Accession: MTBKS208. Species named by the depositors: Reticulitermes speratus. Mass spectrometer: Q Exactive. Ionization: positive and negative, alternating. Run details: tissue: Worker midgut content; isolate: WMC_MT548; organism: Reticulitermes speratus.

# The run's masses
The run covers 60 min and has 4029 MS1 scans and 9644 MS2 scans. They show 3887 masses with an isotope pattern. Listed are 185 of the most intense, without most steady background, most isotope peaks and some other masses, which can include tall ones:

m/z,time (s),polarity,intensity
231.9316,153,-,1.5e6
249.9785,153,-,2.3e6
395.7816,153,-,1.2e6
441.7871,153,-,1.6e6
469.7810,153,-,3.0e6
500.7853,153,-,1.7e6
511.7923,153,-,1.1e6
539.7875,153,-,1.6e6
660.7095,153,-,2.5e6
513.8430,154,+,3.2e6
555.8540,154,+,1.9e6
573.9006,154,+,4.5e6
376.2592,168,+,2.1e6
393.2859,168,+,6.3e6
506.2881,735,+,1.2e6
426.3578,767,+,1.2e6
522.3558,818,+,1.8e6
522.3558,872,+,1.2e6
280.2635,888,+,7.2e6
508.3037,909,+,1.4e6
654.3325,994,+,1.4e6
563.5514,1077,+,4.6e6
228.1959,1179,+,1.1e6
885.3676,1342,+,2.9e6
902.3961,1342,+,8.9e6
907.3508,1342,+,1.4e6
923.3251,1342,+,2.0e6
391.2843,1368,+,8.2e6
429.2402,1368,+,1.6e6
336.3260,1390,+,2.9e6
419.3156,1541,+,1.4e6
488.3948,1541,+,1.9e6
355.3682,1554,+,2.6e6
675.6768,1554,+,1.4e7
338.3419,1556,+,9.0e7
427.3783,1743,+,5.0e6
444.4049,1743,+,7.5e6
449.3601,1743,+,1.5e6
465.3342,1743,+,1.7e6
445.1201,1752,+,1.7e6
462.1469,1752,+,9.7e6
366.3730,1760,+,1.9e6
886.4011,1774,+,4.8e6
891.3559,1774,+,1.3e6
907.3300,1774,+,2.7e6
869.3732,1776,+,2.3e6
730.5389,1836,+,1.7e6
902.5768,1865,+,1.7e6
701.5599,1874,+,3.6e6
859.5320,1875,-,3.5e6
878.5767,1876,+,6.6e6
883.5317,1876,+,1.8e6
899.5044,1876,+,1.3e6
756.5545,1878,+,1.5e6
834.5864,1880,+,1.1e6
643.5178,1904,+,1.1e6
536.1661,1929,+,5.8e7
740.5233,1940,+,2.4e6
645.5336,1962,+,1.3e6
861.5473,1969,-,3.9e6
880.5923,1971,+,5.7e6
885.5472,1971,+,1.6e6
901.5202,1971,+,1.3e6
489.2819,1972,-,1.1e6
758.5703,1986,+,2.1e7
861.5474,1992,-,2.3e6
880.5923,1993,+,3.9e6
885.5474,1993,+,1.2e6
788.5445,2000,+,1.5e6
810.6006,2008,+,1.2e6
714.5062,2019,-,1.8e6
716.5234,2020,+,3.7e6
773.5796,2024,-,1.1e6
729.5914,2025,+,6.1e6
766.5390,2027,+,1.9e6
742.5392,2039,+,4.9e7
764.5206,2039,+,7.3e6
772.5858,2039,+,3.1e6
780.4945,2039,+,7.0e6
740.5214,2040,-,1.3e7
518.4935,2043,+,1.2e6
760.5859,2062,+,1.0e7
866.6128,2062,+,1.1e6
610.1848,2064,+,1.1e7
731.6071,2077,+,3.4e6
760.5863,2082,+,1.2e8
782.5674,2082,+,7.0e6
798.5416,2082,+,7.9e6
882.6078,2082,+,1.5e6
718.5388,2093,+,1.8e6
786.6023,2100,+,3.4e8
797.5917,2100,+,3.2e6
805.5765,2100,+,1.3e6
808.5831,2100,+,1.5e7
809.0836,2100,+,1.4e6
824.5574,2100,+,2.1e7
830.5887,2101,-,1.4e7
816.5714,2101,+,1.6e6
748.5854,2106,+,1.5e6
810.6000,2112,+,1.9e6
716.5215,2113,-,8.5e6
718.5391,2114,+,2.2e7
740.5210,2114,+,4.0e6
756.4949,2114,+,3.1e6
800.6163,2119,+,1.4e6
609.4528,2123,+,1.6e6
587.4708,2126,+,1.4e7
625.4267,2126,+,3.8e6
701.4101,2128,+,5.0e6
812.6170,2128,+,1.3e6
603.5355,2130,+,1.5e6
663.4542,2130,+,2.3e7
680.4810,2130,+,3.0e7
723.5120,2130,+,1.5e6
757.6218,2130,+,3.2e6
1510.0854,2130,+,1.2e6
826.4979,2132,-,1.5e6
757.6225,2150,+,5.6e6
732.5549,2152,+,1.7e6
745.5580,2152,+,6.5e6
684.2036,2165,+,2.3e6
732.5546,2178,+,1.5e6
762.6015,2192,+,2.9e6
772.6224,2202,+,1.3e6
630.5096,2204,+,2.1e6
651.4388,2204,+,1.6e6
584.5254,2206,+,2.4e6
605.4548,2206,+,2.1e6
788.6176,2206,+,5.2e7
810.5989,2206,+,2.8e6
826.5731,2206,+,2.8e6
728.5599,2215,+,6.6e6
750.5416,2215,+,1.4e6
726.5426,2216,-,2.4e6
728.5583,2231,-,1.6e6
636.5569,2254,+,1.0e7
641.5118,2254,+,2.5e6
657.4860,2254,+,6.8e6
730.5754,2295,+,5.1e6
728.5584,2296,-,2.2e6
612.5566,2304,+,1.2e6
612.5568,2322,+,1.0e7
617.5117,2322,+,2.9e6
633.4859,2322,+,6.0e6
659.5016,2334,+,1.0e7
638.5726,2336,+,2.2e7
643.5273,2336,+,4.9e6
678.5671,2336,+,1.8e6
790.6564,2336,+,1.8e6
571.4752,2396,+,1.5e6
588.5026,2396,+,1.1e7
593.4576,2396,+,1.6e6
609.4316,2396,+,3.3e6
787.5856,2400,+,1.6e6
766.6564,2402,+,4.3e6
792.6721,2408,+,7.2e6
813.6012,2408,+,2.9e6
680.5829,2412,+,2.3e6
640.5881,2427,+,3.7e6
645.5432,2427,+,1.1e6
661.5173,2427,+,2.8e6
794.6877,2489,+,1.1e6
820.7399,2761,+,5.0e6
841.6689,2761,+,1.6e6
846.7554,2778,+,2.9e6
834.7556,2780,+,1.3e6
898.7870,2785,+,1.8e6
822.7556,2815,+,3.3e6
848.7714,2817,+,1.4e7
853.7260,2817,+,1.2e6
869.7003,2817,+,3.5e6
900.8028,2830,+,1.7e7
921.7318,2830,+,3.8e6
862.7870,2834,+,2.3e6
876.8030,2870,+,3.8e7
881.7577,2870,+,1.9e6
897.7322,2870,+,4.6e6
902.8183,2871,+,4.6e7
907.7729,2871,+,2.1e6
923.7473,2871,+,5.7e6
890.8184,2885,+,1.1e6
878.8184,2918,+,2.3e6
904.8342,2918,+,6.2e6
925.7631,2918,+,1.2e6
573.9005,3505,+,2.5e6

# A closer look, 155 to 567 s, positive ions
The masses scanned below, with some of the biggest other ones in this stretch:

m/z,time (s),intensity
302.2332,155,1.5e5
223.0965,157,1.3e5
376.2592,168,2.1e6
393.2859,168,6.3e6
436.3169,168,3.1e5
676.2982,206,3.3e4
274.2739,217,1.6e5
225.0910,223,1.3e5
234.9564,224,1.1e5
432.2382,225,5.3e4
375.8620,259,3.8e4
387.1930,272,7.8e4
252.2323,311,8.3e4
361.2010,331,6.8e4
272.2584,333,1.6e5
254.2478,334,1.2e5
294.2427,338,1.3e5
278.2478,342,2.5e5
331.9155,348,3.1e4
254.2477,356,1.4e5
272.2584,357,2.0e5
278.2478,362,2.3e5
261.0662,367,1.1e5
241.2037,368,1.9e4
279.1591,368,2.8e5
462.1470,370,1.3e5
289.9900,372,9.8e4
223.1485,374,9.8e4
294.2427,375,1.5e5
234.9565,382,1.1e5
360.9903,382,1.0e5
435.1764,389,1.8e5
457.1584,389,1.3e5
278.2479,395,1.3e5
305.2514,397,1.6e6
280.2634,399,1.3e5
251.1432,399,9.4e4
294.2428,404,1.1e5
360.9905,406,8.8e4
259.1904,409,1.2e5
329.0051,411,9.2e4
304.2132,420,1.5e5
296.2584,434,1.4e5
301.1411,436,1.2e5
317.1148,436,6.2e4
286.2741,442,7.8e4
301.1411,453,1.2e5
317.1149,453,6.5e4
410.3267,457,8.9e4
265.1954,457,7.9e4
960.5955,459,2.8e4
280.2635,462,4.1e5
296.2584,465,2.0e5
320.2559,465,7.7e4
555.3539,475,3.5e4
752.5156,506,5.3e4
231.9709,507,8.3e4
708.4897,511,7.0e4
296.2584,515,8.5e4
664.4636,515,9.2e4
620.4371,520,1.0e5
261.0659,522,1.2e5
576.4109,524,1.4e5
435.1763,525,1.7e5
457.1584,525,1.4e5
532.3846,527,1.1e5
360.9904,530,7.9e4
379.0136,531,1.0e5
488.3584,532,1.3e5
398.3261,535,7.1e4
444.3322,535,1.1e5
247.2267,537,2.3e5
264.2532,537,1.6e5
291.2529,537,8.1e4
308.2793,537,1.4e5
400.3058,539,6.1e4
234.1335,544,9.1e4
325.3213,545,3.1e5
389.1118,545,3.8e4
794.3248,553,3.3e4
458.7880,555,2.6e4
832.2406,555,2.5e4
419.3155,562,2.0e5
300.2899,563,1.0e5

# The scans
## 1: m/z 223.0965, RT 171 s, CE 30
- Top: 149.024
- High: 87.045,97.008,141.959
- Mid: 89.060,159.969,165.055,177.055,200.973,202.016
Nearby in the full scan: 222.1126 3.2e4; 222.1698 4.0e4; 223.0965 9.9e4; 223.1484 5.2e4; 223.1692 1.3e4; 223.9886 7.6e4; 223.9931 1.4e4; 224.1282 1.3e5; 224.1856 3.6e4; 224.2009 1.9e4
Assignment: The ion is C12H15O4+.
Chance of each structure for C12H14O4 [M+H]+: Diethyl phthalate, CCOC(=O)c1ccccc1C(=O)OCC (28%); Monobutyl phthalate, CCCCOC(=O)c1ccccc1C(=O)O (12%); something else (60%)
Assigned peaks: 87.045 C4H7O2+; 89.060 C4H9O2+; 149.024 C8H5O3+; 165.055 C9H9O3+; 177.055 C10H9O3+

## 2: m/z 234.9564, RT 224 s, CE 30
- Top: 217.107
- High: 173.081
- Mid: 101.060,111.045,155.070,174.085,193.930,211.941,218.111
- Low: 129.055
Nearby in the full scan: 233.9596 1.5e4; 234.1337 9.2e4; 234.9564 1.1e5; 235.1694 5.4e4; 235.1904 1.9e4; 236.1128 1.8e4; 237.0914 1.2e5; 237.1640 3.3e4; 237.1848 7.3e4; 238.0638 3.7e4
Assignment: Unknown.

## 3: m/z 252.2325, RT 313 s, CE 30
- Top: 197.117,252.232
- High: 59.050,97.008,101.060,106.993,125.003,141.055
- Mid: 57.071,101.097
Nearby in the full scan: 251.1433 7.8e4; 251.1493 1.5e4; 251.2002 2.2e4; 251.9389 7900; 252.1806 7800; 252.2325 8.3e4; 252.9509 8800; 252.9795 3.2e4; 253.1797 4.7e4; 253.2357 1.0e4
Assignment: No confident match or formula.

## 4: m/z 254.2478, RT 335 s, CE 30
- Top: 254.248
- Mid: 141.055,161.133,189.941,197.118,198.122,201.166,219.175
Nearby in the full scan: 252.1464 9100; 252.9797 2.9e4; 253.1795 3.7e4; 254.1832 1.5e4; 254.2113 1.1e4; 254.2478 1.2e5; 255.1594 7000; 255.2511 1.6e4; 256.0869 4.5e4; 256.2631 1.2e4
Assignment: The ion is C16H32NO+. Another ion of the same compound would help confirm this. Much of the strong signal is not assigned to this ion.

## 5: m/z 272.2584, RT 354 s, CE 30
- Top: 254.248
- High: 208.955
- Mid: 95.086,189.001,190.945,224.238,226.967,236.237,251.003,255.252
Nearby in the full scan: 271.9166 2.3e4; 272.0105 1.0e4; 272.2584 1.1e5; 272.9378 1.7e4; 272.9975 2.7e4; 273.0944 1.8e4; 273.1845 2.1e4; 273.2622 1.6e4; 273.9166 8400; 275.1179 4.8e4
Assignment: C16H34NO2+; most likely C16H33NO2 as [M+H]+. No structure assigned.
Assigned peaks: 95.086 C7H11+; 224.238 C15H30N+; 236.237 C16H30N+; 254.248 C16H32NO+

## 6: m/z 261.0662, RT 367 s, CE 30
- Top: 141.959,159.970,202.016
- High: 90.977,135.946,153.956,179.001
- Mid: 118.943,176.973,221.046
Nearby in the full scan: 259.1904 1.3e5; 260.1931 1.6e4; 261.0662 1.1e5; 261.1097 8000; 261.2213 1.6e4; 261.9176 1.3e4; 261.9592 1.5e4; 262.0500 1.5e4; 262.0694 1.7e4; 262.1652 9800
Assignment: Probably not a sample metabolite as such: iron adduct ion, FeC9H19NO4+.

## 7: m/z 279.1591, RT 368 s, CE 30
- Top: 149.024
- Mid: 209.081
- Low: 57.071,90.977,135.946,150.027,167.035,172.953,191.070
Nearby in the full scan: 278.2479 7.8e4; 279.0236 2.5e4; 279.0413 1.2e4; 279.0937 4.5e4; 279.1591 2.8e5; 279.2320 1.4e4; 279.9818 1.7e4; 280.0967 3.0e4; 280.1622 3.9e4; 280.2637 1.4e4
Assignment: C16H23O4+; most likely C16H22O4 as [M+H]+. No structure assigned. Class: Benzene and substituted derivatives. A better scan would help confirm this.
Assigned peaks: 57.071 C4H9+; 149.024 C8H5O3+; 191.070 C11H11O3+; 209.081 C11H13O4+

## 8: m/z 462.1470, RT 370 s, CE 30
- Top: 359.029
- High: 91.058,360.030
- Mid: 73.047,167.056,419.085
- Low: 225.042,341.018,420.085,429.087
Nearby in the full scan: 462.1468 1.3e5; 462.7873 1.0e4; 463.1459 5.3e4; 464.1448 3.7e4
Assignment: Likely siloxane background ion.

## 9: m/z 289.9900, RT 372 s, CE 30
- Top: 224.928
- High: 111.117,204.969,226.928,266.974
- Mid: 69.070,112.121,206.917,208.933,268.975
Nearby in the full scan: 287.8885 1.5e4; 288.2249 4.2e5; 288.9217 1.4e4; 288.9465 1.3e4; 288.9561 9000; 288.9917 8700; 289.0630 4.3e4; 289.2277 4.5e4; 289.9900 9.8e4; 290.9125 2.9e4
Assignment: Likely inorganic or metal-containing ion.

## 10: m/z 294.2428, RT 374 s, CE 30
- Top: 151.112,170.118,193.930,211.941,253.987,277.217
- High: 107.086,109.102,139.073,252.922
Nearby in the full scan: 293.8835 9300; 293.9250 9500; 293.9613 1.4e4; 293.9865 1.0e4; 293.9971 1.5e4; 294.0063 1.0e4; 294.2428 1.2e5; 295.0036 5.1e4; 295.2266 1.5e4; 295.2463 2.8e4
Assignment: Tentative composition C18H32NO2+. Much of the strong signal is not assigned to this ion.

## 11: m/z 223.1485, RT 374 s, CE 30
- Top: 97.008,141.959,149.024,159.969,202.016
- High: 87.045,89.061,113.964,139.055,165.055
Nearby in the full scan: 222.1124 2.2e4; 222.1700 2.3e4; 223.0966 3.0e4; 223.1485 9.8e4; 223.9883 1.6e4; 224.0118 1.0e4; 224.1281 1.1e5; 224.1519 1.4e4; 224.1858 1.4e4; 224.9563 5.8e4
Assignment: Not annotated.

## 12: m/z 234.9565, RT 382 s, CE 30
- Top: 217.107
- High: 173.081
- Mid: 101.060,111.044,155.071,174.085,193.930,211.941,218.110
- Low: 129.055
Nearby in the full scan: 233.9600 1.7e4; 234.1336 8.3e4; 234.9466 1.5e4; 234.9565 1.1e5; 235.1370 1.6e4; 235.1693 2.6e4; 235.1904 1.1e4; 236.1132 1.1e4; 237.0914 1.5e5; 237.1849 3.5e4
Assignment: Not annotated.

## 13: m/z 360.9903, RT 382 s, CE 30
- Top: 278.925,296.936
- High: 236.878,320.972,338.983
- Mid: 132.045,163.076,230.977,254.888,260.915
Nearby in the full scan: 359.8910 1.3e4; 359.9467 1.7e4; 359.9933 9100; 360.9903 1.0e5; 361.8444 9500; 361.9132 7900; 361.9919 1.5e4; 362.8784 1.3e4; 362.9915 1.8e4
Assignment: Likely inorganic or metal-containing ion.

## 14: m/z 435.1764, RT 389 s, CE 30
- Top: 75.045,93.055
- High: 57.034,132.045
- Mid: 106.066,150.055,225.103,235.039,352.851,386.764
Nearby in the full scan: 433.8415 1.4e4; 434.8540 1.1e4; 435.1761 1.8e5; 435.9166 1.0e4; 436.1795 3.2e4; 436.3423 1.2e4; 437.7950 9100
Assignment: Tentative composition C21H27N2O8+.
Chance of each structure for C21H26N2O8 [M+H]+: O=C(Nc1ccc(Cc2ccc(NC(=O)OCC(O)CO)cc2)cc1)OCC(O)CO (in silico) (18%); something else (82%)
Assigned peaks: 57.034 C3H5O+; 75.045 C3H7O2+; 93.055 C3H9O3+; 106.066 C7H8N+; 132.045 C8H6NO+; 150.055 C8H8NO2+; 225.103 C14H13N2O+

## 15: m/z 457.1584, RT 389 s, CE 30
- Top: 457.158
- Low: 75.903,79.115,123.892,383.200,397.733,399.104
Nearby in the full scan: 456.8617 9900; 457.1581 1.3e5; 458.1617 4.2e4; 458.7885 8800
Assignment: The ion is C21H26N2NaO8+. Another ion of the same compound would help confirm this.

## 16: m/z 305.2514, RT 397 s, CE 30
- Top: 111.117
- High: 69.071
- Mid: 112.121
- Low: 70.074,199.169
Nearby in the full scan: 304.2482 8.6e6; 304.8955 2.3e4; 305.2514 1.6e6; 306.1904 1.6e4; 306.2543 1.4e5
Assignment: [M+NH4]+ of C16H30O4, probably 2,2,4-Trimethyl-1,3-pentadienol diisobutyrate, CC(C)C(=O)OCC(C)(C)C(OC(=O)C(C)C)C(C)C. Class: Carboxylic acids and derivatives. What was isolated is the M+1 isotope of that ion.

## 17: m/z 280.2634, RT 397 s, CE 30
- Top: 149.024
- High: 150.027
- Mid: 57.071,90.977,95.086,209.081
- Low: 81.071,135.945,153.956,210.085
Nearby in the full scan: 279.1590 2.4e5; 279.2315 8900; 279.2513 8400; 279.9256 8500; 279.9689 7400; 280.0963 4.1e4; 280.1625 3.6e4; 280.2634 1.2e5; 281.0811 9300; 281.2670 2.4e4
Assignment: Tentative composition C18H34NO+. The call may need more than this one scan. Much of the strong signal is not assigned to this ion.

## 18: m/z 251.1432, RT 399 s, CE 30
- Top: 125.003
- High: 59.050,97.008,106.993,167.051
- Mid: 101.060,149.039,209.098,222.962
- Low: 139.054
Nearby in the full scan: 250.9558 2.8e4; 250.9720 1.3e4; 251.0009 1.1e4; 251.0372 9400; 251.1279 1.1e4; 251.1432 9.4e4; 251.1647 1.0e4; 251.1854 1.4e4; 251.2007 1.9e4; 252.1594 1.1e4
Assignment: No confident match or formula. The spectrum may be mixed.

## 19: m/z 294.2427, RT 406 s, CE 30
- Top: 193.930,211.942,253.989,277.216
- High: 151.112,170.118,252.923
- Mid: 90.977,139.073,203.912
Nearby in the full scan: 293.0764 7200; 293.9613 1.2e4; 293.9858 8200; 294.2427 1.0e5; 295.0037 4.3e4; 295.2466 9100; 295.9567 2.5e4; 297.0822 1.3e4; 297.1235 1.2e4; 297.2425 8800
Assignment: Tentative composition C18H32NO2+. Much of the strong signal is not assigned to this ion.

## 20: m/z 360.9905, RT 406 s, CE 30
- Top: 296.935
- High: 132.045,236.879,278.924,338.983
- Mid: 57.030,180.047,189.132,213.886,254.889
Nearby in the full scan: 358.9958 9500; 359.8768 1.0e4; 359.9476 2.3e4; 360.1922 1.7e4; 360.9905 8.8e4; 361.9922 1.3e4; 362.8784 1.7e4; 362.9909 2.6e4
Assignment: Likely inorganic or metal-containing ion.

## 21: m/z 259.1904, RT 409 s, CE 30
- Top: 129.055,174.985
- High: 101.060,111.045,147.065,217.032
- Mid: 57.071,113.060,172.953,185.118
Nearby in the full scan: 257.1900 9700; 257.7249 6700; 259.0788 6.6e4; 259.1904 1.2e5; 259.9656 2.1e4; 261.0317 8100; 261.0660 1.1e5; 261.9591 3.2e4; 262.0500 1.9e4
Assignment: [M+H]+ of C14H26O4; best candidate, uncertain: dibutyladipate, CCCCOC(=O)CCCCC(=O)OCCCC. Class: Fatty Acyls.
Chance of each structure for C14H26O4 [M+H]+: dibutyladipate, CCCCOC(=O)CCCCC(=O)OCCCC (53%); Diisobutyl adipate, CC(C)COC(=O)CCCCC(=O)OCC(C)C (19%); something else (28%)
Assigned peaks: 57.071 C4H9+; 101.060 C5H9O2+; 111.045 C6H7O2+; 113.060 C6H9O2+; 129.055 C6H9O3+; 147.065 C6H11O4+; 185.118 C10H17O3+

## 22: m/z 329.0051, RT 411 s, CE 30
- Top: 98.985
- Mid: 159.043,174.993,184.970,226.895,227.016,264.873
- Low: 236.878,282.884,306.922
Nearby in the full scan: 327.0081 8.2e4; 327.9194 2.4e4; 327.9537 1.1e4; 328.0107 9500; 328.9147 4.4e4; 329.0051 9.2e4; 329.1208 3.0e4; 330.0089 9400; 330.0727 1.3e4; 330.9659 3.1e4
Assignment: Likely inorganic or metal-containing ion. A better scan would help confirm this.

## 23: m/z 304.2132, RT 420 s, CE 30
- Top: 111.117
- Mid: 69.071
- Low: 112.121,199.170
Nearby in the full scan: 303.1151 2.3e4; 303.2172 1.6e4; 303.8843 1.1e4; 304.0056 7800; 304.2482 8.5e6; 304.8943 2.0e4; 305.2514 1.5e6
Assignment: Unassigned. The spectrum may be mixed.

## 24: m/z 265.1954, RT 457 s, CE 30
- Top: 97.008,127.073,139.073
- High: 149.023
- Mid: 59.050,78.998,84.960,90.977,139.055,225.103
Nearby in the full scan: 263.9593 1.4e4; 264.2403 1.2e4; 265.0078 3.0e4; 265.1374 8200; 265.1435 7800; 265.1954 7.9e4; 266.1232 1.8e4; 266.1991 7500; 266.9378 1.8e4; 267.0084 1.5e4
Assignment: No confident match or formula.

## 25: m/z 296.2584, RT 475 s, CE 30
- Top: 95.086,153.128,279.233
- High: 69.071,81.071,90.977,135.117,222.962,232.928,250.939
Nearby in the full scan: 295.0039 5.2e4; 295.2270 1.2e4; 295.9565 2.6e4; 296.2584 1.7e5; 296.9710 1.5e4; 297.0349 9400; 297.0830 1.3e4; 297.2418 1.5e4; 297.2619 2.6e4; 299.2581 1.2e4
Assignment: The ion is C18H34NO2+.
Assigned peaks: 69.071 C5H9+; 81.071 C6H9+; 95.086 C7H11+; 135.117 C10H15+; 153.128 C10H17O+; 279.233 C18H31O2+

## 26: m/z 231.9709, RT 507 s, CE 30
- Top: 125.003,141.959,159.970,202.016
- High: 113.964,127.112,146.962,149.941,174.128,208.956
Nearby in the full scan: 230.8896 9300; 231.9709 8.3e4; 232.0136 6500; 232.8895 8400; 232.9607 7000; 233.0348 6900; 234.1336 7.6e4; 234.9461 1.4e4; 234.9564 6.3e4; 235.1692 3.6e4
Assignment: No annotation.

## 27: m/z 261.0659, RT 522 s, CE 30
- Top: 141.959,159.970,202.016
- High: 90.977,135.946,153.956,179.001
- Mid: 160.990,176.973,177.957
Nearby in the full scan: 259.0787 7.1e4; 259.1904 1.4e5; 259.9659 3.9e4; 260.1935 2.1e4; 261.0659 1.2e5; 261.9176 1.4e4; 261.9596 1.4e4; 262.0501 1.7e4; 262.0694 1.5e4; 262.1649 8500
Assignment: Probably not a sample metabolite as such: iron adduct ion, FeC9H19NO4+.

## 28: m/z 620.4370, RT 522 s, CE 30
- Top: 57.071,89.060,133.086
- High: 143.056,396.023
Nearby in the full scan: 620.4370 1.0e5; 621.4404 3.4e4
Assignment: Tentatively CCCCCCCCc1ccc(OCCOCCOCCOCCOCCOCCOCCOCCOCCO)cc1 or a related isomer (C32H58O10, [M+NH4]+).
Chance of each structure for C32H58O10 [M+NH4]+: CCCCCCCCc1ccc(OCCOCCOCCOCCOCCOCCOCCOCCOCCO)cc1 (40%); Igepal CA, CC(C)(C)CC(C)(C)c1ccc(OCCOCCOCCOCCOCCOCCOCCOCCOCCO)cc1 (4%); something else (56%)
Assigned peaks: 57.071 C4H9+; 89.060 C4H9O2+; 133.086 C6H13O3+

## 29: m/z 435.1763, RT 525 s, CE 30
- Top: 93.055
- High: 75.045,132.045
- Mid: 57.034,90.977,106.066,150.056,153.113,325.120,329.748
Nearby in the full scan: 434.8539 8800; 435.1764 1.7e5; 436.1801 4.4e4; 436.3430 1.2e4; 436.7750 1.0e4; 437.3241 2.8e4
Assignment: Tentative composition C21H27N2O8+.
Chance of each structure for C21H26N2O8 [M+H]+: O=C(Nc1ccc(Cc2ccc(NC(=O)OCC(O)CO)cc2)cc1)OCC(O)CO (in silico) (18%); something else (82%)
Assigned peaks: 57.034 C3H5O+; 75.045 C3H7O2+; 93.055 C3H9O3+; 106.066 C7H8N+; 132.045 C8H6NO+; 150.056 C8H8NO2+; 325.120 C18H17N2O4+

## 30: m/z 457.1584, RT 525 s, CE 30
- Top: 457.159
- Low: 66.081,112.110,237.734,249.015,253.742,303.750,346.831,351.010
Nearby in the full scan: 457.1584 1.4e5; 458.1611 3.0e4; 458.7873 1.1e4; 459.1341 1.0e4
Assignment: The ion is C21H26N2NaO8+. Another ion of the same compound would help confirm this.

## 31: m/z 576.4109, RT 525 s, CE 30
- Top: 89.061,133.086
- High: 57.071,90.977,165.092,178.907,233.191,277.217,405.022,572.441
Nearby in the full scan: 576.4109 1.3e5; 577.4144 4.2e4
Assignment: C30H58NO9+; most likely C30H54O9 as [M+NH4]+. No structure assigned. A better scan would help confirm this.
Chance of each structure for C30H54O9 [M+NH4]+: Anapoe-X-114, CC(C)(C)CC(C)(C)c1ccc(OCCOCCOCCOCCOCCOCCOCCOCCO)cc1 (48%); CCCCCCCCc1ccc(OCCOCCOCCOCCOCCOCCOCCOCCO)cc1 (10%); something else (42%)
Assigned peaks: 57.071 C4H9+; 89.061 C4H9O2+; 133.086 C6H13O3+; 165.092 C10H13O2+; 233.191 C16H25O+; 277.217 C18H29O2+

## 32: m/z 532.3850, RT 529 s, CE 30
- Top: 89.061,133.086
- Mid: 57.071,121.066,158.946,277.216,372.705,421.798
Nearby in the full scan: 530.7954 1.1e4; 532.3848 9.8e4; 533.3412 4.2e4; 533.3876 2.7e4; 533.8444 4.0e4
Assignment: [M+NH4]+ of C28H50O8; best candidate, uncertain: CC(C)(C)CC(C)(C)c1ccc(OCCOCCOCCOCCOCCOCCOCCO)cc1. Class: Benzene and substituted derivatives.
Chance of each structure for C28H50O8 [M+NH4]+: CC(C)(C)CC(C)(C)c1ccc(OCCOCCOCCOCCOCCOCCOCCO)cc1 (66%); something else (34%)
Assigned peaks: 57.071 C4H9+; 121.066 C8H9O+; 277.216 C18H29O2+

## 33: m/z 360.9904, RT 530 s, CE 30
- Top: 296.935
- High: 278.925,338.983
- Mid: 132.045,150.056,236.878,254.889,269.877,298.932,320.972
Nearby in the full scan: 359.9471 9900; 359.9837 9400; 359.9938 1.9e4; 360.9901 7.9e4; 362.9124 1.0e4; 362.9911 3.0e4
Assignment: Likely inorganic or metal-containing ion.

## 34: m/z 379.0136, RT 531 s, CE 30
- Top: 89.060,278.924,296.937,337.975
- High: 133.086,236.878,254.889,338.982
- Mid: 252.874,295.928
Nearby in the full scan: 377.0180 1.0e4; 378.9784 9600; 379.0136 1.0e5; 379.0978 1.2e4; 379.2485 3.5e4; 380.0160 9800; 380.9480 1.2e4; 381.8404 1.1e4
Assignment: Likely inorganic or metal-containing ion.

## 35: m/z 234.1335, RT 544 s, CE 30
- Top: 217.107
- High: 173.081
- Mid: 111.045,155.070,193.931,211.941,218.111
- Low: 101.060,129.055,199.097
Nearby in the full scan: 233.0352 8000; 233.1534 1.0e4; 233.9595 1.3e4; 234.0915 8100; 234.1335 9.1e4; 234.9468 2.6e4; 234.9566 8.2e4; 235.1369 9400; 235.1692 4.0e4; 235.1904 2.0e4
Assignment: [M+NH4]+ of C10H16O5; probably Lactone G (AA-DEG), O=C1CCCCC(=O)OCCOCCO1 or a near isomer.
Chance of each structure for C10H16O5 [M+NH4]+: Lactone G (AA-DEG), O=C1CCCCC(=O)OCCOCCO1 (41%); something else (59%)
Assigned peaks: 101.060 C5H9O2+; 111.045 C6H7O2+; 129.055 C6H9O3+; 155.070 C8H11O3+; 173.081 C8H13O4+; 199.097 C10H15O4+; 217.107 C10H17O5+

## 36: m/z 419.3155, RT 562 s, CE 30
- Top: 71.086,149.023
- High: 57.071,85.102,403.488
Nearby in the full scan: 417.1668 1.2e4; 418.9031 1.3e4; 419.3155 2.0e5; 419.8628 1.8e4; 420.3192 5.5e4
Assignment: C26H43O4+; most likely C26H42O4 as [M+H]+. No structure assigned. Class: Benzene and substituted derivatives.
Assigned peaks: 57.071 C4H9+; 71.086 C5H11+; 85.102 C6H13+; 149.023 C8H5O3+

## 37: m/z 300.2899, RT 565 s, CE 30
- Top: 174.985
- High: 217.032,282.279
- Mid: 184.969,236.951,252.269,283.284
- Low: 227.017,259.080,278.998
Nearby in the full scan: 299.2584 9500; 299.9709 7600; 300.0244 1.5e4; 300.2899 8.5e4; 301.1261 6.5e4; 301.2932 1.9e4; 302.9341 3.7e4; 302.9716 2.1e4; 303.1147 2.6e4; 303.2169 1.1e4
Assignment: Tentative composition C18H38NO2+. Much of the strong signal is not assigned to this ion.

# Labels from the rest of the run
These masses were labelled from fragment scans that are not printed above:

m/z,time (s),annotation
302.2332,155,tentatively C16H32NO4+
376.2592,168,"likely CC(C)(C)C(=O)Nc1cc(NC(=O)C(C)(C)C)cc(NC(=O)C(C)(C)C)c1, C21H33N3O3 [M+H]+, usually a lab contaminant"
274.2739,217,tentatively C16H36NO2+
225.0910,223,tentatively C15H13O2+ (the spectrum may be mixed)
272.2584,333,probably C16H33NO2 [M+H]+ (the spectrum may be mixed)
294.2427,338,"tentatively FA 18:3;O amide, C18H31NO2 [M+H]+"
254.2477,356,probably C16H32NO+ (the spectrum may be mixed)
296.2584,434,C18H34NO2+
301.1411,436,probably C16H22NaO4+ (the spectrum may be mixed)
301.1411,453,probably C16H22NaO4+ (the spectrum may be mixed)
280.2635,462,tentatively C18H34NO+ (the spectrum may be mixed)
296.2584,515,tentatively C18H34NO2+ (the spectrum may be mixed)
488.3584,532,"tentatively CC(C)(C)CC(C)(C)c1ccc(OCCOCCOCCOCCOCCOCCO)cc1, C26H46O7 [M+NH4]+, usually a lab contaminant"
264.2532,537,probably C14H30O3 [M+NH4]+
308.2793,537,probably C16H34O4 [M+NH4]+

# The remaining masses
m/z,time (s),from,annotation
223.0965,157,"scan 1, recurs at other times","C12H15O4+ (perhaps background, or a peak's tail)"
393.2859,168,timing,"probably [M+NH4]+ of the molecule that gives 376.2592 (C21H33N3O3), usually a lab contaminant"
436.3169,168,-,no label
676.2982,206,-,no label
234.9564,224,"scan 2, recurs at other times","no label (perhaps background, or a peak's tail)"
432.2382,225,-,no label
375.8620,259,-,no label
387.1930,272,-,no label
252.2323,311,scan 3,no label
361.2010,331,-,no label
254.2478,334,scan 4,probably C16H32NO+ (the spectrum may be mixed)
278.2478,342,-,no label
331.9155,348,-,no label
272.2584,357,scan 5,probably C16H33NO2 [M+H]+
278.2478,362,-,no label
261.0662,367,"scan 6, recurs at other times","probably an iron adduct ion (perhaps background, or a peak's tail)"
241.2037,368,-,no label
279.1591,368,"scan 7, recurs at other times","probably C16H22O4 [M+H]+ (perhaps background, or a peak's tail)"
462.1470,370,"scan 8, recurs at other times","probably a siloxane background ion (perhaps background, or a peak's tail)"
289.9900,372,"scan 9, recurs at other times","probably an inorganic or metal-containing ion (perhaps background, or a peak's tail)"
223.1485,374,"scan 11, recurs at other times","no label (perhaps background, or a peak's tail)"
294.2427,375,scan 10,tentatively C18H32NO2+ (the spectrum may be mixed)
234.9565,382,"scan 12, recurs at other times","no label (perhaps background, or a peak's tail)"
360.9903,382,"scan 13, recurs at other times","probably an inorganic or metal-containing ion (perhaps background, or a peak's tail)"
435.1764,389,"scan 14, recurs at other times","tentatively C21H27N2O8+ (perhaps background, or a peak's tail)"
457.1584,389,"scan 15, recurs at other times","probably C21H26N2NaO8+ (perhaps background, or a peak's tail)"
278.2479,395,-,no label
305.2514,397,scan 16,perhaps an isotope peak of C16H34NO4+
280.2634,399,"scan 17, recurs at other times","tentatively C18H34NO+ (the spectrum may be mixed) (perhaps background, or a peak's tail)"
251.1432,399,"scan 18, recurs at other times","no label (perhaps background, or a peak's tail)"
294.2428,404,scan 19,tentatively C18H32NO2+ (the spectrum may be mixed)
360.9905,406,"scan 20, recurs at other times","probably an inorganic or metal-containing ion (perhaps background, or a peak's tail)"
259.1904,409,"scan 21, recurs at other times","tentatively dibutyladipate, C14H26O4 [M+H]+, usually a lab contaminant (perhaps background, or a peak's tail)"
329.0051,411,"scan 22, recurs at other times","probably an inorganic or metal-containing ion (perhaps background, or a peak's tail)"
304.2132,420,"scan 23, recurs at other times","no label (perhaps background, or a peak's tail)"
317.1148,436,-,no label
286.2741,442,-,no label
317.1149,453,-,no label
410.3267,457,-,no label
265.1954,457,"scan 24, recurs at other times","no label (perhaps background, or a peak's tail)"
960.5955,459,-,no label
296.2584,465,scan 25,C18H34NO2+
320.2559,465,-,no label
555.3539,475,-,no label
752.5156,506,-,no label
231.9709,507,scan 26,no label
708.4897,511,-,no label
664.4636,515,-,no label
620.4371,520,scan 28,"tentatively CCCCCCCCc1ccc(OCCOCCOCCOCCOCCOCCOCCOCCOCCO)cc1 or an isomer, C32H58O10 [M+NH4]+, usually a lab contaminant"
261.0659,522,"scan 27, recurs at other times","probably an iron adduct ion (perhaps background, or a peak's tail)"
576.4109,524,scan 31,probably C30H54O9 [M+NH4]+
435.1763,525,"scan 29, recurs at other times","tentatively C21H27N2O8+ (perhaps background, or a peak's tail)"
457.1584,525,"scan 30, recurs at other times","probably C21H26N2NaO8+ (perhaps background, or a peak's tail)"
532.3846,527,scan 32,"tentatively CC(C)(C)CC(C)(C)c1ccc(OCCOCCOCCOCCOCCOCCOCCO)cc1, C28H50O8 [M+NH4]+, usually a lab contaminant"
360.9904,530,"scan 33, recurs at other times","probably an inorganic or metal-containing ion (perhaps background, or a peak's tail)"
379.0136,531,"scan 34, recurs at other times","probably an inorganic or metal-containing ion (perhaps background, or a peak's tail)"
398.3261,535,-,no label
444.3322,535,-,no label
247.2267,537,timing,probably [M+H]+ of the molecule that gives 264.2532 (C14H30O3)
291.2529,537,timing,probably [M+H]+ of the molecule that gives 308.2793 (C16H34O4)
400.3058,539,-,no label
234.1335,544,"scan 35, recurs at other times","likely Lactone G (AA-DEG) or an isomer, C10H16O5 [M+NH4]+, usually a lab contaminant (perhaps background, or a peak's tail)"
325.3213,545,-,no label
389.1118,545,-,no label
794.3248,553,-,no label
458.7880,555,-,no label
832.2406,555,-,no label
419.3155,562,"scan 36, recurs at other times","probably C26H42O4 [M+H]+ (perhaps background, or a peak's tail)"
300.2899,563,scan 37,tentatively C18H38NO2+ (the spectrum may be mixed)

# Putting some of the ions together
- At 168 s, 2 masses probably come from one molecule, likely CC(C)(C)C(=O)Nc1cc(NC(=O)C(C)(C)C)cc(NC(=O)C(C)(C)C)c1 (C21H33N3O3), usually a lab contaminant: 376.2592 [M+H]+ and 393.2859 [M+NH4]+.
- At 537 s, 2 masses probably come from one molecule, C14H30O3: 264.2532 [M+NH4]+ and 247.2267 [M+H]+.
- At 537 s, 2 masses probably come from one molecule, C16H34O4: 308.2793 [M+NH4]+ and 291.2529 [M+H]+.